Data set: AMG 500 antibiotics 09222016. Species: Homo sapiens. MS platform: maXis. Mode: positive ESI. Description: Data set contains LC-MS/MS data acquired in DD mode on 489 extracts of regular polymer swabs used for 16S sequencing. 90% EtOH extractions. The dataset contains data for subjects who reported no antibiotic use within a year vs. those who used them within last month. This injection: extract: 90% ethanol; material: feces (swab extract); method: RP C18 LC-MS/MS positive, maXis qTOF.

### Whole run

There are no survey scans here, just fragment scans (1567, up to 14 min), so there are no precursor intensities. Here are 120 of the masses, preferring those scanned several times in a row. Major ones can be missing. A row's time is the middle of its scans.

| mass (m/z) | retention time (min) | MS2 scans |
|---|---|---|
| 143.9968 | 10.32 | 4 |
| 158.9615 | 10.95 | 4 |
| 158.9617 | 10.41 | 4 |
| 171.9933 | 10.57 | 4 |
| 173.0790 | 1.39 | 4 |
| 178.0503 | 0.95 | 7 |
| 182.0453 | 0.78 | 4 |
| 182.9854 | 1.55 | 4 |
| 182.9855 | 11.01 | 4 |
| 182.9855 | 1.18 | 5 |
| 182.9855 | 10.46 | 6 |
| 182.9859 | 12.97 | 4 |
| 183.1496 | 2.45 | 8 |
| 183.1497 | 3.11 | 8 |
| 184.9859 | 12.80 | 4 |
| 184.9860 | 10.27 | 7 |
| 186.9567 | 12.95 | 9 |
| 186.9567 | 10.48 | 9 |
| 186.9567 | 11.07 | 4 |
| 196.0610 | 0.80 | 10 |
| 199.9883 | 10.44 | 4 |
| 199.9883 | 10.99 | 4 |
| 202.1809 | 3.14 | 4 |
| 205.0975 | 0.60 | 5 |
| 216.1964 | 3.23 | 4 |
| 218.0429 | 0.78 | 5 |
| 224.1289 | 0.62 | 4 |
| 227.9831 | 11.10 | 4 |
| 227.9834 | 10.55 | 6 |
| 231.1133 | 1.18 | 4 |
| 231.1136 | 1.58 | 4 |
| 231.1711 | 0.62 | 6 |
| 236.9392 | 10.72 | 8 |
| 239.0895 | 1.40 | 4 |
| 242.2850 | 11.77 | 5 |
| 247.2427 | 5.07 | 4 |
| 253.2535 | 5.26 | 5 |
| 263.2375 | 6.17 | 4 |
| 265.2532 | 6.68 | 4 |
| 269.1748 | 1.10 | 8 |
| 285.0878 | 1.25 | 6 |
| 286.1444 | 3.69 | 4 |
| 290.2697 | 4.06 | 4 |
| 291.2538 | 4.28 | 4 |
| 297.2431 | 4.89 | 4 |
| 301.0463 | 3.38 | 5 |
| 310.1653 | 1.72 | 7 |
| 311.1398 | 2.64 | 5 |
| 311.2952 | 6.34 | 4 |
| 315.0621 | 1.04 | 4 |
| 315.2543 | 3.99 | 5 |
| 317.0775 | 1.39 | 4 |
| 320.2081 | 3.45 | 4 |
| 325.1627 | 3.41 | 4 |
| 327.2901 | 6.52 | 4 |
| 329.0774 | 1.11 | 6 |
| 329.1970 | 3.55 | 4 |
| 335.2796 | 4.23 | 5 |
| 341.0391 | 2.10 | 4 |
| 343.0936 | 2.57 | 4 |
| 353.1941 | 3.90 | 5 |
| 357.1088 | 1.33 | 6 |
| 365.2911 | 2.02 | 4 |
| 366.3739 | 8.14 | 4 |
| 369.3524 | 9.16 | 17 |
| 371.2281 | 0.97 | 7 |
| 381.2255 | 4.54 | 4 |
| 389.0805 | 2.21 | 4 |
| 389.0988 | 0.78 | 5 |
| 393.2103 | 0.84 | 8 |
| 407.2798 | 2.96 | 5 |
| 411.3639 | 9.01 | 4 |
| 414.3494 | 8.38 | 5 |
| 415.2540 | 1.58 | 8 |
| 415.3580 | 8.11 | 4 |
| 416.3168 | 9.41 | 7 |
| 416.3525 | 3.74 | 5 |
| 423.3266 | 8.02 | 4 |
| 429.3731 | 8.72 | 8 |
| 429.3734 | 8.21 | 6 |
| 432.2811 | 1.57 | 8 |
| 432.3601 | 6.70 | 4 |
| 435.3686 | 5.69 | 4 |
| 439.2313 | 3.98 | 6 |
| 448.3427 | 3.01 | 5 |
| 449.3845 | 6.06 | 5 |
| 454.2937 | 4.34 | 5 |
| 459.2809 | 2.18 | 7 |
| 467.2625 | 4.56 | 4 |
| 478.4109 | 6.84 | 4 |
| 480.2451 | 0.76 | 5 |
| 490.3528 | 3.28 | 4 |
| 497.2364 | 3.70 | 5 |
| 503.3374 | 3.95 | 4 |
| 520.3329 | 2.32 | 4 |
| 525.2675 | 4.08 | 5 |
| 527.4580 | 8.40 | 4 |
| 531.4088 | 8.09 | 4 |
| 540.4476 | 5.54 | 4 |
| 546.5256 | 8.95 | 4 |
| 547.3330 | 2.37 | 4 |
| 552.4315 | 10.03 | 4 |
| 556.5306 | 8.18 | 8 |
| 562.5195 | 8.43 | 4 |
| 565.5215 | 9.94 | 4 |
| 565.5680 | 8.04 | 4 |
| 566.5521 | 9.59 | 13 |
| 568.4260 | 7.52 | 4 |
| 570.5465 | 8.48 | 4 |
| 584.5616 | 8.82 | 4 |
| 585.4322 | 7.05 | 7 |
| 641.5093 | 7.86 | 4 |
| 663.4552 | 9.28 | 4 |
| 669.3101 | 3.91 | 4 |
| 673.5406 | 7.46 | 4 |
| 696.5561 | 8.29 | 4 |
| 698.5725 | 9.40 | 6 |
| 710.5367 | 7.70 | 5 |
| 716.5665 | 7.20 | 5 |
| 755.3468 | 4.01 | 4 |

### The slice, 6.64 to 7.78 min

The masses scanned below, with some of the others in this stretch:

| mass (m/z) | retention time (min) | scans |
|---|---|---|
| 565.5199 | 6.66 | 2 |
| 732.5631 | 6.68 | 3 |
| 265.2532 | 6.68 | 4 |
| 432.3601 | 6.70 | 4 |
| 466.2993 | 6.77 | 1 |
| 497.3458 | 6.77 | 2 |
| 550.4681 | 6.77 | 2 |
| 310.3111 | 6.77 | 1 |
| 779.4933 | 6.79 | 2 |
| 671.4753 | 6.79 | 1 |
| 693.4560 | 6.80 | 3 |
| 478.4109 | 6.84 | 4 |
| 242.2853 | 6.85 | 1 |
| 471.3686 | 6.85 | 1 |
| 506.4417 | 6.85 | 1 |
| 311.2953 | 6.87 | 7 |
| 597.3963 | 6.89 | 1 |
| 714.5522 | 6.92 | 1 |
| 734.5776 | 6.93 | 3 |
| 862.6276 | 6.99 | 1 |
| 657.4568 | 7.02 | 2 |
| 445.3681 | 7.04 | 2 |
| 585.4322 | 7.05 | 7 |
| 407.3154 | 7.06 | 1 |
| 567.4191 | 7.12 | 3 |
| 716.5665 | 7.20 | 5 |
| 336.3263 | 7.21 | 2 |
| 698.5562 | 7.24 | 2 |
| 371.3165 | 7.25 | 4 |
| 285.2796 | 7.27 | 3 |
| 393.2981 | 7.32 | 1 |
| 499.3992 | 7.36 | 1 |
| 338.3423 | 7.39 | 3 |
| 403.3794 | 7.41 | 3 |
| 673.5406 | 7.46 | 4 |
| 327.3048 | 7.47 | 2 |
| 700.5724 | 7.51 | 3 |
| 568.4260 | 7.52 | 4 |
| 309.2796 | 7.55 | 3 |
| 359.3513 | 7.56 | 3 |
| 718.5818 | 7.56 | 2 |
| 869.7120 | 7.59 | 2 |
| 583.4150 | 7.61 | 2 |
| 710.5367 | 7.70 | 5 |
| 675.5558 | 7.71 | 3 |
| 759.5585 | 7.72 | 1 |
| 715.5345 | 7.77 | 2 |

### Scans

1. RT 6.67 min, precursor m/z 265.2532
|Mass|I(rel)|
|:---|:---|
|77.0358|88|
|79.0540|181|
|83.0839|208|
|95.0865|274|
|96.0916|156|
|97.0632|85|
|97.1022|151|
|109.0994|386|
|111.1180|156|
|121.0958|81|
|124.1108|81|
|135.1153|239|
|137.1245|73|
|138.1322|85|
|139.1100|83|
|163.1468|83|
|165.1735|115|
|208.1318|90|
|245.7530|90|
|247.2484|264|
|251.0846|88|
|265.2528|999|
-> Composition C18H33O+; not identified further. This scan alone may not settle the call.

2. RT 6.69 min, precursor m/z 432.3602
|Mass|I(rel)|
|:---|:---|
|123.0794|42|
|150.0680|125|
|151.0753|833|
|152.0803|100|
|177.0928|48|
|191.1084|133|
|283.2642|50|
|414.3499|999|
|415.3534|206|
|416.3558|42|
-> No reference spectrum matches. Candidate ion formulas, none certain: C26H46N3O2+, score 0.45; C24H51NO3P+, score 0.15. Losses from the precursor: H2O to 414.3499.

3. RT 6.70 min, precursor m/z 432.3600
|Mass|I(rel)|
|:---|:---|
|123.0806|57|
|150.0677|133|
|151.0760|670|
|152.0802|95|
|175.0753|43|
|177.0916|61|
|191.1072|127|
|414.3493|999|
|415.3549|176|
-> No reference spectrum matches. Candidate ion formulas, none certain: C26H46N3O2+, score 0.44; C24H51NO3P+, score 0.14. Losses from the precursor: H2O to 414.3493.

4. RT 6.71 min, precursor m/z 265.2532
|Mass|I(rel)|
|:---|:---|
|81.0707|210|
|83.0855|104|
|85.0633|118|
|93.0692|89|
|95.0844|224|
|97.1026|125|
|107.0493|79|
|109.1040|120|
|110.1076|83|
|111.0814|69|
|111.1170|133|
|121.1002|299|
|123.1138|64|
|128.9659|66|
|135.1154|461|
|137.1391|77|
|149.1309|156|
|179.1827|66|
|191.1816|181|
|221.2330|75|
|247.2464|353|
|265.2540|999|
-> Composition C18H33O+; not identified further. This scan alone may not settle the call.

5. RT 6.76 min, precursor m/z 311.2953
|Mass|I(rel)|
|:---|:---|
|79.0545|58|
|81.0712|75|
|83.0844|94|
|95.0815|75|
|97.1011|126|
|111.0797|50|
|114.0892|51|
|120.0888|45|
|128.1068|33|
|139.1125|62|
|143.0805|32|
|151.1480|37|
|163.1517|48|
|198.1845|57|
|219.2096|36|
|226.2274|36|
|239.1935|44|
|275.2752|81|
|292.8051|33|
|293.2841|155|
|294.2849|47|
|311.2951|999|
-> Composition C20H39O2+; not identified further.

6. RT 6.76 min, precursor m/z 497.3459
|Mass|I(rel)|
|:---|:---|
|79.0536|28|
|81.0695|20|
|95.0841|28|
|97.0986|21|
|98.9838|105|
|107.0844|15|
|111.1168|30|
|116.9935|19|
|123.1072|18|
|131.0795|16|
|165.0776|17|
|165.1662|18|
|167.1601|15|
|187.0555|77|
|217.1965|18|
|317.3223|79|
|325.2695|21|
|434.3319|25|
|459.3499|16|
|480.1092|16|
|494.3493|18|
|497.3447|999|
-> Best ion formula, uncertain: C26H50NaO7+. Another ion of the same compound would help confirm this.

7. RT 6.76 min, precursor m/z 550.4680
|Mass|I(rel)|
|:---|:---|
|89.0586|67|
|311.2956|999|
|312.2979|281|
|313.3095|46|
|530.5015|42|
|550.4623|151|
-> Composition C30H64NO7+; not identified further. Some main peaks are unassigned, so the spectrum may be mixed.

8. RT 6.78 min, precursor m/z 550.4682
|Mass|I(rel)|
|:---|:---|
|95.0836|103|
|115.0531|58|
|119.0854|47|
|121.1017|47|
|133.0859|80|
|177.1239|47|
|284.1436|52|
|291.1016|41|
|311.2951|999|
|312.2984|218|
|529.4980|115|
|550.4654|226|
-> Composition C30H64NO7+; not identified further. This scan alone may not settle the call. Some main peaks are unassigned, so the spectrum may be mixed.

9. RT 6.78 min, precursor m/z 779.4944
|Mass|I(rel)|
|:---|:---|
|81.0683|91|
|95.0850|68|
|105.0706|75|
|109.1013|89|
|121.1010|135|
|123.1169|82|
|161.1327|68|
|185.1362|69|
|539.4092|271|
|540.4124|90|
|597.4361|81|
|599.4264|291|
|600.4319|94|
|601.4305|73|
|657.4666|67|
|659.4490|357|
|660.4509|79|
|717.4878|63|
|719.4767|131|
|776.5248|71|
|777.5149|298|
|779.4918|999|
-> Best ion formula, uncertain: C38H76KO13+. Another ion of the same compound would help confirm this. (p = 0.64).
Peaks:
779.4918 precursor
717.4878 C37H74KO10+ (loss of CH2O3)
659.4490 C34H68KO9+
657.4666 C35H70KO8+
599.4264 C32H64KO7+
539.4092 C30H60KO5+
161.1327 C12H17+
123.1169 C9H15+
121.1010 C9H13+
109.1013 C8H13+
105.0706 C8H9+
95.0850 C7H11+

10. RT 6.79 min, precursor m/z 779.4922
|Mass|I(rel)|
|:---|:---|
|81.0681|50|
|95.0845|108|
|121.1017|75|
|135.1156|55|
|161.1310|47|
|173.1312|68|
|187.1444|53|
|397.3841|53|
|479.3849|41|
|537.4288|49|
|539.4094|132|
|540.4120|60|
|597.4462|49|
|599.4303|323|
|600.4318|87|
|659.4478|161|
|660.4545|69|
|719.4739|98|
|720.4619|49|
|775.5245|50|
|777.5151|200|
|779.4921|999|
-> Tentatively CCCCCCCCCCCCCCCC(=O)OCCOCCOCCOCCOCCOCCOCCOCCOCCOCCOCCO or a related isomer (C38H76O13, [M+K]+). Another ion of the same compound would help confirm this. (p = 0.55).
Peaks:
779.4921 precursor
719.4739 C36H72KO11+ (loss of C2H4O2)
659.4478 C34H68KO9+
599.4303 C32H64KO7+
597.4462 C33H66KO6+
539.4094 C30H60KO5+
537.4288 C31H62KO4+
479.3849 C28H56KO3+
397.3841 C29H49+
121.1017 C9H13+
95.0845 C7H11+

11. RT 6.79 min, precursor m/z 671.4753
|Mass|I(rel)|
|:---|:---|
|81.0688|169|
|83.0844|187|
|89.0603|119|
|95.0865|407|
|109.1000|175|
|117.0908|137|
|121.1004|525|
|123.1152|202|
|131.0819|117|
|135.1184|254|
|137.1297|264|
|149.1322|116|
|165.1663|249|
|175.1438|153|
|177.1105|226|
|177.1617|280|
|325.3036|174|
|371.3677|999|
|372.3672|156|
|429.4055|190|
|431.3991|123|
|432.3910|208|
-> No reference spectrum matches. No formula scored well. Low-mass fragments fit 149.1322 C11H17+, 121.1004 C9H13+, 89.0603 C4H9O2+.

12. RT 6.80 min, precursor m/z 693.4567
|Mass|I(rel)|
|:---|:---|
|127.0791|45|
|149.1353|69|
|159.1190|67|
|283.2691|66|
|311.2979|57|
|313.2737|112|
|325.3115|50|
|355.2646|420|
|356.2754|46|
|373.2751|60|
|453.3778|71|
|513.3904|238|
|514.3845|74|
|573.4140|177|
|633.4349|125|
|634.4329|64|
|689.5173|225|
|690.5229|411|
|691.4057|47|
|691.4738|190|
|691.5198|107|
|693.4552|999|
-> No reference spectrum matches. No formula scored well. Losses from the precursor: C2H4O2 to 633.4349, C6H12O6 to 513.3904.

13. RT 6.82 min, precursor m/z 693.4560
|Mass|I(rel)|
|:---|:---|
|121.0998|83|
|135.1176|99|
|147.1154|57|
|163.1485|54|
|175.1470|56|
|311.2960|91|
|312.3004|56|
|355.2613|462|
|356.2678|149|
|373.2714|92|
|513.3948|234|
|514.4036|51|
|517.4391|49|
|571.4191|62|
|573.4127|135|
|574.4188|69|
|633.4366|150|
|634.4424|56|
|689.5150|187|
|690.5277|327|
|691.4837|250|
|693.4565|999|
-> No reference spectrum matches. No formula scored well. Losses from the precursor: C2H4O2 to 633.4366. Low-mass fragments fit 163.1485 C12H19+, 135.1176 C10H15+.

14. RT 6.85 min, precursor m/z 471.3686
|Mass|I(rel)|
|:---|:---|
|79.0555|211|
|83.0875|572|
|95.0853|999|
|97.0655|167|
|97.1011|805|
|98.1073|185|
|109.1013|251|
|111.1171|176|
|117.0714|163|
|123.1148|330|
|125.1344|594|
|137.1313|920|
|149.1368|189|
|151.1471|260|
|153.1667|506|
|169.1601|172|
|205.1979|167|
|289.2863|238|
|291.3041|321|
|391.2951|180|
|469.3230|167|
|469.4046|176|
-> Composition C27H51O6+; not identified further.

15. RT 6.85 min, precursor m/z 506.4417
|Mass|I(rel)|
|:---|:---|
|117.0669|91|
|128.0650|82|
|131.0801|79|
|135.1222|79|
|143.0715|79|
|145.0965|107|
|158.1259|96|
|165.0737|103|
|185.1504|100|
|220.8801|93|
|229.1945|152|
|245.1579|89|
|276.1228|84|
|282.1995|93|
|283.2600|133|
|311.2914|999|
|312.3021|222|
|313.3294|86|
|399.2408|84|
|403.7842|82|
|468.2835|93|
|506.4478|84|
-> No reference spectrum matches. No formula scored well. Low-mass fragments fit 145.0965 C6H13N2O2+.

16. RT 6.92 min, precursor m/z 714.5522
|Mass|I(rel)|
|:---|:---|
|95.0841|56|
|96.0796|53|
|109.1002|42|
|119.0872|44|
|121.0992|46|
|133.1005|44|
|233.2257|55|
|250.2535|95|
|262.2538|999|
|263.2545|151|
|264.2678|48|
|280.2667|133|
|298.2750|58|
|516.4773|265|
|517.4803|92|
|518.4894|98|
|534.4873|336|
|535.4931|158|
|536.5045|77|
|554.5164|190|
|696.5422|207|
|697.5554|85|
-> A weak lead: HexCer 34:2;O3, C40H75NO9, [M+H]+. (p = 0.51).
Peaks:
696.5422 C40H74NO8+ (loss of H2O)
554.5164 C34H68NO4+
536.5045 C34H66NO3+
534.4873 C34H64NO3+
516.4773 C34H62NO2+
298.2750 C18H36NO2+
264.2678 C18H34N+
262.2538 C18H32N+
250.2535 C17H32N+
233.2257 C17H29+
133.1005 C10H13+
109.1002 C8H13+

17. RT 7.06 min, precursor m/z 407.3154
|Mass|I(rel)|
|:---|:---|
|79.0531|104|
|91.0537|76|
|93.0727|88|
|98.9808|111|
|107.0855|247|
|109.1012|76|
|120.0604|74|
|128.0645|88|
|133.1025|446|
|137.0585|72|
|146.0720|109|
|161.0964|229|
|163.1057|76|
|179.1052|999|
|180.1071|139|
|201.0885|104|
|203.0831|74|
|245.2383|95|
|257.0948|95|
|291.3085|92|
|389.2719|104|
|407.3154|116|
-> Best ion formula, uncertain: C25H43O4+. This scan alone may not settle the call.

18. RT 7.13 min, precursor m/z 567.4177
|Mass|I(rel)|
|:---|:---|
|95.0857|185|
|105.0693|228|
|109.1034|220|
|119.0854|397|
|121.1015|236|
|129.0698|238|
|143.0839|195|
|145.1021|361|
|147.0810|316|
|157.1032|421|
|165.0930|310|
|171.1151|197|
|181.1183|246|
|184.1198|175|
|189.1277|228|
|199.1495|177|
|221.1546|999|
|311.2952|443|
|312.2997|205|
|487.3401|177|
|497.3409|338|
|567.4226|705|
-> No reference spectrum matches. No formula scored well. Low-mass fragments fit 145.1021 C11H13+, 129.0698 C10H9+, 121.1015 C9H13+, 119.0854 C9H11+, 105.0693 C8H9+, 95.0857 C7H11+.

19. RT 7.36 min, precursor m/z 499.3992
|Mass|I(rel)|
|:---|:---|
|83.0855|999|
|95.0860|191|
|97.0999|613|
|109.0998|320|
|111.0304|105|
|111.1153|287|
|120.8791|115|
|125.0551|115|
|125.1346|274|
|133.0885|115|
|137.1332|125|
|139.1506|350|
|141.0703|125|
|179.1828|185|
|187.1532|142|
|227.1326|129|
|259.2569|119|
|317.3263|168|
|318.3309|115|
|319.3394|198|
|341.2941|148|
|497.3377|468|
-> Best ion formula, uncertain: C29H55O6+.

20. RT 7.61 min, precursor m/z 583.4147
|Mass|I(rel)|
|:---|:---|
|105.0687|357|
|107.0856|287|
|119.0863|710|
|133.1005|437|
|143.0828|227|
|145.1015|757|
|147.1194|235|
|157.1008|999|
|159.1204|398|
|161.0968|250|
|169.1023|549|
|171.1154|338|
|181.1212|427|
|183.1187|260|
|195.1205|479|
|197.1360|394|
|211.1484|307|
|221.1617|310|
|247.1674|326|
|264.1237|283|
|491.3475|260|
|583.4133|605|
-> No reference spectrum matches. No formula scored well. Low-mass fragments fit 157.1008 C12H13+, 145.1015 C11H13+, 133.1005 C10H13+, 119.0863 C9H11+, 107.0856 C8H11+.

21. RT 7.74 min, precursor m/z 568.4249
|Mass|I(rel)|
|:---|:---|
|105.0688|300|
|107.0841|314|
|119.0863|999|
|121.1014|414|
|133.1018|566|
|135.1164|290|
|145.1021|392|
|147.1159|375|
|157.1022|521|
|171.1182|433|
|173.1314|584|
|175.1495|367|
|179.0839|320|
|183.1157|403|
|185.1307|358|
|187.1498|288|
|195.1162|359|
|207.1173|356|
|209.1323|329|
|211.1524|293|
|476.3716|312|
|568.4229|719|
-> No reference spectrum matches. No formula scored well. Low-mass fragments fit 147.1159 C11H15+, 145.1021 C11H13+, 135.1164 C10H15+, 133.1018 C10H13+, 121.1014 C9H13+, 119.0863 C9H11+.

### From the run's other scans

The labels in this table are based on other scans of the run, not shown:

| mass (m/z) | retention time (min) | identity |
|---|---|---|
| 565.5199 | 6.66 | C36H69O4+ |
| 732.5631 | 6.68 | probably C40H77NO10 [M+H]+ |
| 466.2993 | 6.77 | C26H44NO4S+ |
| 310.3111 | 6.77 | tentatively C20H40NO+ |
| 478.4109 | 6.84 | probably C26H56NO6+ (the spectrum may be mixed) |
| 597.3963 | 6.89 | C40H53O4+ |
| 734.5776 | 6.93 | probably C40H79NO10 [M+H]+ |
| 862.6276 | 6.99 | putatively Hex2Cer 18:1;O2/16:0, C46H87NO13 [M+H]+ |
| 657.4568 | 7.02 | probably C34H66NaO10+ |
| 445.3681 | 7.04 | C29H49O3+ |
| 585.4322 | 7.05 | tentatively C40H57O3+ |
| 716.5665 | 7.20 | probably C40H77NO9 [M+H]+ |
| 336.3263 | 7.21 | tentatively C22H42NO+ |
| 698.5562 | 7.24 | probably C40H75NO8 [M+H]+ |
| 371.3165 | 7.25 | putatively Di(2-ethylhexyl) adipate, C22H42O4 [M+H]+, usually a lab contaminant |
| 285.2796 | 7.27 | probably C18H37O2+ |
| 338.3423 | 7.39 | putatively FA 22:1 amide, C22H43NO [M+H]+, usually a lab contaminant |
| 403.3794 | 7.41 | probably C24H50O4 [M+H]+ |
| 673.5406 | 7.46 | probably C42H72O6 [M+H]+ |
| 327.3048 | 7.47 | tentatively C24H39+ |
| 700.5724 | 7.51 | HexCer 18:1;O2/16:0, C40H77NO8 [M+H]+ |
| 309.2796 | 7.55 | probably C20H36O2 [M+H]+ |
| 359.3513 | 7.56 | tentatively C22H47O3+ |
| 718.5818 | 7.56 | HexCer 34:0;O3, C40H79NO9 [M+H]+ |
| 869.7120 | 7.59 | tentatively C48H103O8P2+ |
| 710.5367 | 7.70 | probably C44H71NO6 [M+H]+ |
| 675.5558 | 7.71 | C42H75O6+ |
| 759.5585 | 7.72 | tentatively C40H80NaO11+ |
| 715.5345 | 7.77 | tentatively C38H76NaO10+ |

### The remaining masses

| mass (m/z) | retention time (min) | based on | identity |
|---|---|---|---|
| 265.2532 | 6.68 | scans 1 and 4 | probably C18H33O+ |
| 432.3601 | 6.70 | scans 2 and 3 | unknown |
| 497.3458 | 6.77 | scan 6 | tentatively C26H50NaO7+ |
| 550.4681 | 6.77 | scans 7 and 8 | probably C30H64NO7+ (the spectrum may be mixed) |
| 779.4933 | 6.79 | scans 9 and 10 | tentatively CCCCCCCCCCCCCCCC(=O)OCCOCCOCCOCCOCCOCCOCCOCCOCCOCCOCCO or an isomer, C38H76O13 [M+K]+, usually a lab contaminant |
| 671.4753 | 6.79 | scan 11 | unknown |
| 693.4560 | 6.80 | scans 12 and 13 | unknown |
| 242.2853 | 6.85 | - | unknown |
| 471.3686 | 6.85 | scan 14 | probably C27H51O6+ |
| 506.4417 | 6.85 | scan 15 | unknown |
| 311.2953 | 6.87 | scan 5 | probably C20H39O2+ |
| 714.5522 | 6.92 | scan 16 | tentatively HexCer 34:2;O3, C40H75NO9 [M+H]+ |
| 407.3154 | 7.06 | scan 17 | tentatively C25H43O4+ |
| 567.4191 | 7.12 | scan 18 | unknown |
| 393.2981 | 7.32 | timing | probably [M+Na]+ of the molecule that gives 371.3165 (putatively Di(2-ethylhexyl) adipate), usually a lab contaminant |
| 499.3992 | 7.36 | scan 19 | tentatively C29H55O6+ |
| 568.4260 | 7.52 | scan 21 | unknown |
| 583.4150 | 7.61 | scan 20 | unknown |

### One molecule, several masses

- At 7.25 min, 2 masses probably come from one molecule, putatively Di(2-ethylhexyl) adipate (C22H42O4), usually a lab contaminant: 371.3165 [M+H]+ and 393.2981 [M+Na]+.